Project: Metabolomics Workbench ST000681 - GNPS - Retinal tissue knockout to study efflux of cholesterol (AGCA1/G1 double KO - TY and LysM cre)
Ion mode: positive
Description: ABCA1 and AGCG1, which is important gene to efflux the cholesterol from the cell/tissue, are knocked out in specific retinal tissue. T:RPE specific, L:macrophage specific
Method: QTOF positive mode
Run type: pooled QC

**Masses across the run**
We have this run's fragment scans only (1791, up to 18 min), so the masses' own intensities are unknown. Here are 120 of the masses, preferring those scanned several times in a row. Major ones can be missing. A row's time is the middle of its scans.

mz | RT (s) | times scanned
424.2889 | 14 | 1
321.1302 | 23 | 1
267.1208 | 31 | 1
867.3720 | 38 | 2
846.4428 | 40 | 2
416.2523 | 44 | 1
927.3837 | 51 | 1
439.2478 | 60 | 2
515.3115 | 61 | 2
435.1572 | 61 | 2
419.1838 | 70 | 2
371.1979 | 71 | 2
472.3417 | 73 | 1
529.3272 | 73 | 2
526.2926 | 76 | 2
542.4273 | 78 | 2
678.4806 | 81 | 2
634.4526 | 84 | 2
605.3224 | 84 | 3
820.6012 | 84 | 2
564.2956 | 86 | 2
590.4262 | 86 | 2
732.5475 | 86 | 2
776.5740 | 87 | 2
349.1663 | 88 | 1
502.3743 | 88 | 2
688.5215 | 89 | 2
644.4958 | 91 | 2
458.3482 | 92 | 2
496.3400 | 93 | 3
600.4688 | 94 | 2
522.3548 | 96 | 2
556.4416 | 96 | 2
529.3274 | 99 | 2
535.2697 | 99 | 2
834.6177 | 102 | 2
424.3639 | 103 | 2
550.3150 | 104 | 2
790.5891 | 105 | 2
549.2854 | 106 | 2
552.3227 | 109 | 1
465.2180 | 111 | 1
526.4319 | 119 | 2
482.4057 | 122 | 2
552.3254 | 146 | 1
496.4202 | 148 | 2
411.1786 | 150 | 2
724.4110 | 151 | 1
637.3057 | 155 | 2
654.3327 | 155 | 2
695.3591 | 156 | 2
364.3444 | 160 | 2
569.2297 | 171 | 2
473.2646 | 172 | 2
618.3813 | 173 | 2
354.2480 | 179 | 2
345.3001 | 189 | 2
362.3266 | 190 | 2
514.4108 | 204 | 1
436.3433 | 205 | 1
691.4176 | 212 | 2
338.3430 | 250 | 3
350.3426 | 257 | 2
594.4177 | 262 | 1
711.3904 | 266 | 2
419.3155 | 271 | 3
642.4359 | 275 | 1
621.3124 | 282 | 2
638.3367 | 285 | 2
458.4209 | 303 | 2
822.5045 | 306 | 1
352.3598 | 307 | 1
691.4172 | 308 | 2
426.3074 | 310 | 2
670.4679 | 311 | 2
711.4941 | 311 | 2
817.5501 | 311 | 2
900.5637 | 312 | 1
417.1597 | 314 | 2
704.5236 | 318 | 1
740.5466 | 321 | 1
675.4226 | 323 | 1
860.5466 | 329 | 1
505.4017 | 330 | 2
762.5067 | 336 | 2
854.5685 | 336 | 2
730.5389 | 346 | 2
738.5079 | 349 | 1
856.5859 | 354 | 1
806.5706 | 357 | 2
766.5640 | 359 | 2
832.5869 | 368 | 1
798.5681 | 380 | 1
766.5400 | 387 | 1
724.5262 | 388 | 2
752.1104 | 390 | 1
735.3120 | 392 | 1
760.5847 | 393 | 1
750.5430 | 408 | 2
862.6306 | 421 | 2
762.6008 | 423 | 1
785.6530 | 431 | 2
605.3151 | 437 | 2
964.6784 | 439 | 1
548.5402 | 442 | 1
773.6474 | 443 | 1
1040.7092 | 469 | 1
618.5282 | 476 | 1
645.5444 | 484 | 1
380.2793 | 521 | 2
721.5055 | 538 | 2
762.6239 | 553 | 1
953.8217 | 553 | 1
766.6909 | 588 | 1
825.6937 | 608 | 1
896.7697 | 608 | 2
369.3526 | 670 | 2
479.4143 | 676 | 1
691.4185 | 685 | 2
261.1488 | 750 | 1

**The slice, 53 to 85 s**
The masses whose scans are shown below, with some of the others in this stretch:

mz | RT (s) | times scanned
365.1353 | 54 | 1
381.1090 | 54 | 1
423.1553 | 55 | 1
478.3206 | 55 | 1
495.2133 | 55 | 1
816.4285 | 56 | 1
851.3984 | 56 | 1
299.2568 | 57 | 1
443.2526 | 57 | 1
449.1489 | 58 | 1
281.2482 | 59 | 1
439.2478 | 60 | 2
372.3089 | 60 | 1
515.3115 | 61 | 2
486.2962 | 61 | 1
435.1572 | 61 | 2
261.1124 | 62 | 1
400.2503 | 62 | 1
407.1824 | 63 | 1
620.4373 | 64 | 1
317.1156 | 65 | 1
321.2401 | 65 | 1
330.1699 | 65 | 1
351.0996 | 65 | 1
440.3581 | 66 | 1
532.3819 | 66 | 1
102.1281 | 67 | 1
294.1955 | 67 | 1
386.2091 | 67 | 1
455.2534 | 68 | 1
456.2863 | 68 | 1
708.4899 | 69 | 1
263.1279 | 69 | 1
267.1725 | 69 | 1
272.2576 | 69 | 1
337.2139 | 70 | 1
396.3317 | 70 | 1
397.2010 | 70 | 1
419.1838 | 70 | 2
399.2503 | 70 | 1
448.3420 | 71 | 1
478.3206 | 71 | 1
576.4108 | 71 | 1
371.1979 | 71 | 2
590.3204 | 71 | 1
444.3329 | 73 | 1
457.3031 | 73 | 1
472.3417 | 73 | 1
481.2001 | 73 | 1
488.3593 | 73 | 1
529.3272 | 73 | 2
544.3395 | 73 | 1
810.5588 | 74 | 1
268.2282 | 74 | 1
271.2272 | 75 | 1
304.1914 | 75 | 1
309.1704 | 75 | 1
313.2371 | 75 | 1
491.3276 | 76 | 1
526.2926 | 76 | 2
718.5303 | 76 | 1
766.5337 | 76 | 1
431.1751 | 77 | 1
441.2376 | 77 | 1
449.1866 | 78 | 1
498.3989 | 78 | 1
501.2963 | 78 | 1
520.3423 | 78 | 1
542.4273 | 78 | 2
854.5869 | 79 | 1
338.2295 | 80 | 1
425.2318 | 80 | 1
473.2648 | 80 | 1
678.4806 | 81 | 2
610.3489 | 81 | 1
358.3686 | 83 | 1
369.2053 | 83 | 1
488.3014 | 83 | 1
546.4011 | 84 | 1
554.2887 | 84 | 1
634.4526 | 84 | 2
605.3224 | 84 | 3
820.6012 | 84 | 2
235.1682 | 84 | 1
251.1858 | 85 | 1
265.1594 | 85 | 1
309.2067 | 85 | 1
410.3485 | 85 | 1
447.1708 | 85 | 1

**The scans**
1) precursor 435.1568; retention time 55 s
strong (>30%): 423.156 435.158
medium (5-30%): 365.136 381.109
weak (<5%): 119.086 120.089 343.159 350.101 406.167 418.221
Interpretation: Ion formula probably C24H28KO5+. This ion alone may not settle the call.

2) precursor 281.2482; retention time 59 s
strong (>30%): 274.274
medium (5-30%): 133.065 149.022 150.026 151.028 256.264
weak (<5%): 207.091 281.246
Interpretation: Ion formula probably C18H33O2+. This ion alone may not settle the call. Much of the strong signal is not assigned to this ion.

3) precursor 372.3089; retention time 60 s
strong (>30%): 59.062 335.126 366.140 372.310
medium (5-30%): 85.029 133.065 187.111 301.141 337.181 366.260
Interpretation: Small ions: 85.029 C4H5O2+. No confident formula. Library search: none.

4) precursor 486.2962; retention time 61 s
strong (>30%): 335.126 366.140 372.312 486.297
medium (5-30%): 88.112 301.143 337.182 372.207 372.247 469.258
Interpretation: Small ions: 88.112 C5H14N+. No confident formula. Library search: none.

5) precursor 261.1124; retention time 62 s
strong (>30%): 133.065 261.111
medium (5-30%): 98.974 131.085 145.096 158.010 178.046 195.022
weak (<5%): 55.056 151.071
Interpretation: Ion formula probably C15H17O4+.

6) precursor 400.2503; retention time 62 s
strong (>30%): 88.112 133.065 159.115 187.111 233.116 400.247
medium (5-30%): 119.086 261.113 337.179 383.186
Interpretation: Small ions: 119.086 C9H11+, 88.112 C5H14N+. Ranked ion formulas (unconfirmed): C24H34NO4+, score 0.43. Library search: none.

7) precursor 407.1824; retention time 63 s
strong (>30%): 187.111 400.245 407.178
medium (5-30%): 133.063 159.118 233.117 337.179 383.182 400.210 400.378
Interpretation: No confident formula. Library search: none.

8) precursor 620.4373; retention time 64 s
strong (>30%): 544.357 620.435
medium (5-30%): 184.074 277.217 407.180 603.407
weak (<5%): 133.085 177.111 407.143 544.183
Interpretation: Precursor loses NH3 to 603.407. Ion formula probably C32H62NO10+.
Candidates for C32H58O10 [M+NH4]+, with the chance of each: 0.25 CCCCCCCCc1ccc(OCCOCCOCCOCCOCCOCCOCCOCCOCCO)cc1; 0.75 something else

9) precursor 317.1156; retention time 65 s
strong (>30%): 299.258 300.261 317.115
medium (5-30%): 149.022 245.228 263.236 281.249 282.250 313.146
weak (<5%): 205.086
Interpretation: Assigned ions: 205.086 C12H13O3+, 149.022 C8H5O3+. Ion formula probably C16H22KO4+. Much of the strong signal is not assigned to this ion.

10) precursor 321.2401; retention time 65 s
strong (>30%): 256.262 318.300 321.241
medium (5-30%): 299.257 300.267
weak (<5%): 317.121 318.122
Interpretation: Composition C18H34NaO3+; not identified further. This ion alone may not settle the call. Much of the strong signal is not assigned to this ion.

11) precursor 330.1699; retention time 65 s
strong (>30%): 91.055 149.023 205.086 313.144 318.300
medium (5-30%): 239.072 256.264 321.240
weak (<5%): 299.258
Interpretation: [M+NH4]+ of C19H20O4: Benzyl butyl phthalate, CCCCOC(=O)c1ccccc1C(=O)OCc1ccccc1, or an isomer much like it.

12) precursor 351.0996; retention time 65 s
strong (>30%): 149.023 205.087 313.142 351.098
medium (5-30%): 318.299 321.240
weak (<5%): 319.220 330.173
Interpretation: Appears at about the same time as scan 11, and together they fit one molecule, C19H20O4, as [M+NH4]+ there and [M+K]+ here. [M+K]+ of C19H20O4; a weak lead is Benzyl butyl phthalate, CCCCOC(=O)c1ccccc1C(=O)OCc1ccccc1 or something close to it. This ion alone may not settle the call.

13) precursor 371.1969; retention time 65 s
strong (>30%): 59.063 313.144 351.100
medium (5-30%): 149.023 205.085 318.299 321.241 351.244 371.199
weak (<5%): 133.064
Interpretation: Composition C21H27N2O4+; not identified further. This ion alone may not settle the call. Much of the strong signal is not assigned to this ion.

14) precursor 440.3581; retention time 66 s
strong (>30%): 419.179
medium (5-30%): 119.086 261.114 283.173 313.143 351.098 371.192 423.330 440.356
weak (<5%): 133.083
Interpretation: Precursor loses NH3 to 423.330. Ion formula probably C22H50NO7+. This spectrum alone may not be enough to confirm it. Much of the strong signal is not assigned to this ion.

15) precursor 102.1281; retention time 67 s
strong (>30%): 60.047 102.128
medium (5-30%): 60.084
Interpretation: Ion formula probably C6H16N+. Much of the strong signal is not assigned to this ion.

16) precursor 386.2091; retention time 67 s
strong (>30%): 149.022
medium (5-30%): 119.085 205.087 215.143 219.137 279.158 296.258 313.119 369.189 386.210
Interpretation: Ranked ion formulas (unconfirmed): C19H33NO5P+, score 0.47. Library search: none.

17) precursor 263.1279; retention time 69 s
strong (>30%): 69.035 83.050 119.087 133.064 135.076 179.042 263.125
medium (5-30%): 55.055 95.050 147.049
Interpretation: Peaks explained: 133.064 C9H9O+, 95.050 C6H7O+, 83.050 C5H7O+, 55.055 C4H7+. Composition C15H19O4+; not identified further.

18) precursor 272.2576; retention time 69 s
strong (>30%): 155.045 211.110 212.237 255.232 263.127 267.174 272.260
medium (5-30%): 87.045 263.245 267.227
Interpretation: Precursor loses NH3 to 255.232, C2H4O2 to 212.237. C16H34NO2+; most likely C16H33NO2 as [M+H]+. No structure assigned. Much of the strong signal is not assigned to this ion.

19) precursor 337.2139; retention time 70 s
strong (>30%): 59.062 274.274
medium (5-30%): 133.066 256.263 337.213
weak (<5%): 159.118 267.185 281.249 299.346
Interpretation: Ion formula probably C18H34KO3+. This ion alone may not settle the call. Much of the strong signal is not assigned to this ion.

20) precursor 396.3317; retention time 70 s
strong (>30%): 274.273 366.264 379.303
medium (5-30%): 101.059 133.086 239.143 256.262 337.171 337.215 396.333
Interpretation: Precursor loses NH3 to 379.303. No confident formula. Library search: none.

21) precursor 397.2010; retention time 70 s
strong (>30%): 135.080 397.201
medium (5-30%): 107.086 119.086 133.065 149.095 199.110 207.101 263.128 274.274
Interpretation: Ion formula probably C24H29O5+.
Candidates for C24H30O6 [M+H-H2O]+, with the chance of each: 0.10 Dimethyldibenzylidene sorbitol, Cc1ccc(C2OC3COC(c4ccc(C)c(C)c4)OC3C(C(O)CO)O2)cc1C; 0.03 Cc1cc(C)cc(C2OC3COC(c4cc(C)cc(C)c4)OC3C(C(O)CO)O2)c1; 0.87 something else

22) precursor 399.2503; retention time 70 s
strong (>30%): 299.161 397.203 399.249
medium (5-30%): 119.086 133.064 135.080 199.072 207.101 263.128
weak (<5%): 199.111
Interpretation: Ion formula probably C18H40O7P+. A better scan would help confirm this.

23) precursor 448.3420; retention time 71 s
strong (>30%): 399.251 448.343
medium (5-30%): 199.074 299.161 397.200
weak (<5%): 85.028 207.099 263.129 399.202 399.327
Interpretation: Ion formula probably C27H46NO4+. May be an in-source fragment.

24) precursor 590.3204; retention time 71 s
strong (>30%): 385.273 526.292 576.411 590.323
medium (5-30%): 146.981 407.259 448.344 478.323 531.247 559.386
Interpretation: Precursor loses C3H9N to 531.247. Fragments: 531.247 C27H41NaO7P+, 448.344 C27H46NO4+. Probably LPC 22:6, C30H50NO7P, as [M+Na]+.

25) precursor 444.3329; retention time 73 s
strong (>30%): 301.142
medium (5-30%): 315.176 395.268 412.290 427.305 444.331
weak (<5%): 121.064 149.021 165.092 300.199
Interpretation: Precursor loses NH3 to 427.305. Ion formula probably C24H46NO6+. This spectrum alone may not be enough to confirm it. Much of the strong signal is not assigned to this ion.

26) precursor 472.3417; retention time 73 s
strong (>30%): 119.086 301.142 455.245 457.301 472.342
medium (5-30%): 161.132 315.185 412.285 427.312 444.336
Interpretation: Ion formula probably C22H51NO7P+. May be an in-source fragment.

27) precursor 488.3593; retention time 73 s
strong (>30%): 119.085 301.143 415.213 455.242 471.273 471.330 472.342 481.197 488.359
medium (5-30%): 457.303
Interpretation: Precursor loses NH3 to 471.330. Ion formula probably C26H50NO7+. This spectrum alone may not be enough to confirm it.

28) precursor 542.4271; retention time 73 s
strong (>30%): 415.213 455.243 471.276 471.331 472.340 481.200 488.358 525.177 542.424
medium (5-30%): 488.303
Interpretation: Ion formula probably C27H60NO9+. This spectrum alone may not be enough to confirm it. Much of the strong signal is not assigned to this ion.

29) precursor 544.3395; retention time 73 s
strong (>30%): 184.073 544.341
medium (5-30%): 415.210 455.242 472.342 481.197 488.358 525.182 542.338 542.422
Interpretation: C28H51NO7P+; most likely C28H50NO7P as [M+H]+. No structure assigned.

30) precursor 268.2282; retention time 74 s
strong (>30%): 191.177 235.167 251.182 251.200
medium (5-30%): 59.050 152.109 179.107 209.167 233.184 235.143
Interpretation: Precursor loses NH3 to 251.200. Fragments: 251.200 C16H27O2+, 59.050 C3H7O+. Ion formula probably C16H30NO2+. Much of the strong signal is not assigned to this ion.

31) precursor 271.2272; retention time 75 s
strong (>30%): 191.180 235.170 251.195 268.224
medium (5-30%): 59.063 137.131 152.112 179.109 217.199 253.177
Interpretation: Assigned product ions: 191.180 C14H23+, 137.131 C10H17+. Ion formula probably C16H31O3+. Much of the strong signal is not assigned to this ion.

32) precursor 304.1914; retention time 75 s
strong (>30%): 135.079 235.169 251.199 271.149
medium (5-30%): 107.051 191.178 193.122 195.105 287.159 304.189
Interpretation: Fragments: 235.169 C15H23O2+, 193.122 C12H17O2+, 191.178 C14H23+. Ion formula probably C18H26NO3+. Much of the strong signal is not assigned to this ion.

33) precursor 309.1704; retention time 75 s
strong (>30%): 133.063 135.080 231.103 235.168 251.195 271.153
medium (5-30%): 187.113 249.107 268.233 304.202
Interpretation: Precursor loses C2H2O3 to 235.168. Peaks explained: 271.153 C14H23O5+, 135.080 C9H11O+, 133.063 C9H9O+. Ion formula probably C17H25O5+.

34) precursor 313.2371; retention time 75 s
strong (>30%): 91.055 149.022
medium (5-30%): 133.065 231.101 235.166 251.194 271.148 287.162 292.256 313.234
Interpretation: Assigned ions: 133.065 C9H9O+, 91.055 C7H7+. Ion formula probably C18H33O4+.

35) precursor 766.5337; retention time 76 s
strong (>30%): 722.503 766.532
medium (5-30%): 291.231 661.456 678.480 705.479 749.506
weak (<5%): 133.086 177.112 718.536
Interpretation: Peaks explained: 749.506 C39H73O13+, 722.503 C37H72NO12+, 705.479 C37H69O12+, 678.480 C35H68NO11+, 661.456 C35H65O11+, 291.231 C19H31O2+. Ion formula probably C39H76NO13+.

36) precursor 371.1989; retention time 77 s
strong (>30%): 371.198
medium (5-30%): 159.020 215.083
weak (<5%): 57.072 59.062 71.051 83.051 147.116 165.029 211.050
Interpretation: Likely metal adduct ion.

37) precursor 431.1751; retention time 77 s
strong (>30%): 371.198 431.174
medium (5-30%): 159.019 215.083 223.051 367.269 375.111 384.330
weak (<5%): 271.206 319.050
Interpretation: Ranked ion formulas (unconfirmed): C21H27N4O4S+, score 0.09. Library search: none.

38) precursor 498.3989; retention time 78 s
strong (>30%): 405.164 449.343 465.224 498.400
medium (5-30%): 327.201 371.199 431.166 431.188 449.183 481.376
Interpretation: Ion formula probably C25H56NO8+. This spectrum alone may not be enough to confirm it. Much of the strong signal is not assigned to this ion.

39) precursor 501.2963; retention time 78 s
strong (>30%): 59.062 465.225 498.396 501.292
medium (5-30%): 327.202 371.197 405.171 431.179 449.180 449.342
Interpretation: Composition C24H47NaO7P+; not identified further. This ion alone may not settle the call. Much of the strong signal is not assigned to this ion.

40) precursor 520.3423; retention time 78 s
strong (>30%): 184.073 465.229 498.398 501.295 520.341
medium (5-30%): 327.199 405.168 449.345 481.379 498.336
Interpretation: Composition C26H51NO7P+; not identified further. A better scan would help confirm this. Much of the strong signal is not assigned to this ion.

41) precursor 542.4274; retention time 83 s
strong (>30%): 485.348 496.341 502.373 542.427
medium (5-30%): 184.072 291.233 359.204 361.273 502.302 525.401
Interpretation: Ion formula probably C27H60NO9+. This spectrum alone may not be enough to confirm it. Much of the strong signal is not assigned to this ion.

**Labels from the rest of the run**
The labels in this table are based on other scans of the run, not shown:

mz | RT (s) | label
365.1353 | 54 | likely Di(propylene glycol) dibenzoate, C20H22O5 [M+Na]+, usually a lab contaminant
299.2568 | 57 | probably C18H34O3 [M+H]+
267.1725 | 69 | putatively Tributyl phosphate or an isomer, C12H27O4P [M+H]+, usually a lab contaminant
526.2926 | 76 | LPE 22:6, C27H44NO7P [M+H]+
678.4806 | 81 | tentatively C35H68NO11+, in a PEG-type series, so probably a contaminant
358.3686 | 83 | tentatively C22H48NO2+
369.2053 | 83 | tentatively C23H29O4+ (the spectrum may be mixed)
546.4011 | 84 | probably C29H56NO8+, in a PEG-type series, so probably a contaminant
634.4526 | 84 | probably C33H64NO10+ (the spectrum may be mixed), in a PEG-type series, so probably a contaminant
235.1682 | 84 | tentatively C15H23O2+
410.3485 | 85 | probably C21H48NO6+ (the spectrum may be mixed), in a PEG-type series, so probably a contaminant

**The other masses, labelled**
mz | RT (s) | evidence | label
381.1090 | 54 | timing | probably [M+K]+ of the molecule that gives 365.1353 (likely Di(propylene glycol) dibenzoate), usually a lab contaminant
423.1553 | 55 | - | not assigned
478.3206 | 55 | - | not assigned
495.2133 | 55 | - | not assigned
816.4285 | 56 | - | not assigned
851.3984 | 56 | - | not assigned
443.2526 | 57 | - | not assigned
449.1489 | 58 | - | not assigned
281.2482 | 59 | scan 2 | tentatively C18H33O2+ (the spectrum may be mixed)
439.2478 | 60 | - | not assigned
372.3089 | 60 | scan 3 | not assigned
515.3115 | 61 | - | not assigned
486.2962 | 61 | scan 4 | not assigned
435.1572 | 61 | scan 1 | tentatively C24H28KO5+
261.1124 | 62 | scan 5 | tentatively C15H17O4+
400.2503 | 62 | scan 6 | not assigned
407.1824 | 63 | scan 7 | not assigned
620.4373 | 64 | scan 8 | tentatively C32H62NO10+, in a PEG-type series, so probably a contaminant
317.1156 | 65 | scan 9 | tentatively C16H22KO4+ (the spectrum may be mixed)
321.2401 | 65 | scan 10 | probably C18H34NaO3+ (the spectrum may be mixed)
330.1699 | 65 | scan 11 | Benzyl butyl phthalate or an isomer, C19H20O4 [M+NH4]+, usually a lab contaminant
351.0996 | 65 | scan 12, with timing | probably [M+K]+ of the molecule that gives 330.1699 (Benzyl butyl phthalate or an isomer), usually a lab contaminant
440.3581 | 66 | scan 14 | tentatively C22H50NO7+ (the spectrum may be mixed)
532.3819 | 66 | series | probably a PEG-type polymer or detergent, one of a series with steps of C2H4O
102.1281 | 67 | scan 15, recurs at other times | tentatively C6H16N+ (the spectrum may be mixed) (perhaps background, or a peak's tail)
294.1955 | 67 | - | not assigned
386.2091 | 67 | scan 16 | not assigned
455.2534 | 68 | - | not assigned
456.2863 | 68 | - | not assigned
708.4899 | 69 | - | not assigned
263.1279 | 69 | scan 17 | probably C15H19O4+
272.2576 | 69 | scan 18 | probably C16H33NO2 [M+H]+ (the spectrum may be mixed)
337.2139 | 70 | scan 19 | tentatively C18H34KO3+ (the spectrum may be mixed)
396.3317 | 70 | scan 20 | not assigned
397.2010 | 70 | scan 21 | tentatively C24H29O5+
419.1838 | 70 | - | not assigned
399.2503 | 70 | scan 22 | tentatively C18H40O7P+
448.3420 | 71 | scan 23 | tentatively C27H46NO4+
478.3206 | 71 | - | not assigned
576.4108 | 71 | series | probably a PEG-type polymer or detergent, one of a series with steps of C2H4O
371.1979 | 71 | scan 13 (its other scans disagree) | probably C21H27N2O4+ (the spectrum may be mixed)
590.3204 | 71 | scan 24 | likely LPC 22:6, C30H50NO7P [M+Na]+
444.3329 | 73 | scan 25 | tentatively C24H46NO6+ (the spectrum may be mixed), in a PEG-type series, so probably a contaminant
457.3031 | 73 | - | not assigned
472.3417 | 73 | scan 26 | tentatively C22H51NO7P+
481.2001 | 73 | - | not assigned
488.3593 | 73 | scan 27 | tentatively C26H50NO7+, in a PEG-type series, so probably a contaminant
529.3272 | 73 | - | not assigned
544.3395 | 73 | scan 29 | probably C28H50NO7P [M+H]+
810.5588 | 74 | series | probably a PEG-type polymer or detergent, one of a series with steps of C2H4O
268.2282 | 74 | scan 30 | tentatively C16H30NO2+ (the spectrum may be mixed)
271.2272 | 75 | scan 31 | tentatively C16H31O3+ (the spectrum may be mixed)
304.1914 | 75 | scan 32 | tentatively C18H26NO3+ (the spectrum may be mixed)
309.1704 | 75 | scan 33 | tentatively C17H25O5+
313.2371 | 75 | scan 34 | tentatively C18H33O4+
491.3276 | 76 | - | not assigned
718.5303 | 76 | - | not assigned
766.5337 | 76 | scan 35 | tentatively C39H76NO13+, in a PEG-type series, so probably a contaminant
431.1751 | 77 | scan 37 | not assigned
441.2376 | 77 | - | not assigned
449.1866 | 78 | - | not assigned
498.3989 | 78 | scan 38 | tentatively C25H56NO8+ (the spectrum may be mixed), in a PEG-type series, so probably a contaminant
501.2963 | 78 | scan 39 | probably C24H47NaO7P+ (the spectrum may be mixed)
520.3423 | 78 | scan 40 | probably C26H51NO7P+ (the spectrum may be mixed)
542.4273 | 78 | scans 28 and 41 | tentatively C27H60NO9+ (the spectrum may be mixed), in a PEG-type series, so probably a contaminant
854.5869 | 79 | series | probably a PEG-type polymer or detergent, one of a series with steps of C2H4O
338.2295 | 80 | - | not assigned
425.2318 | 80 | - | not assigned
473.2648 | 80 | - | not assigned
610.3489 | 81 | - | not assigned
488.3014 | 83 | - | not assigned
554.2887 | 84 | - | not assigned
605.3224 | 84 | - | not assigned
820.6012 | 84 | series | probably a PEG-type polymer or detergent, one of a series with steps of C2H4O
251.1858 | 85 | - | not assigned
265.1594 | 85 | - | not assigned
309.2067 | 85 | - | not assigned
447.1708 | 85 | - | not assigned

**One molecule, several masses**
- At 54 s, 2 masses probably come from one molecule, likely Di(propylene glycol) dibenzoate (C20H22O5), usually a lab contaminant: 365.1353 [M+Na]+ and 381.1090 [M+K]+.
- At 65 s, 2 masses probably come from one molecule, Benzyl butyl phthalate or an isomer (C19H20O4), usually a lab contaminant: 330.1699 [M+NH4]+ and 351.0996 [M+K]+.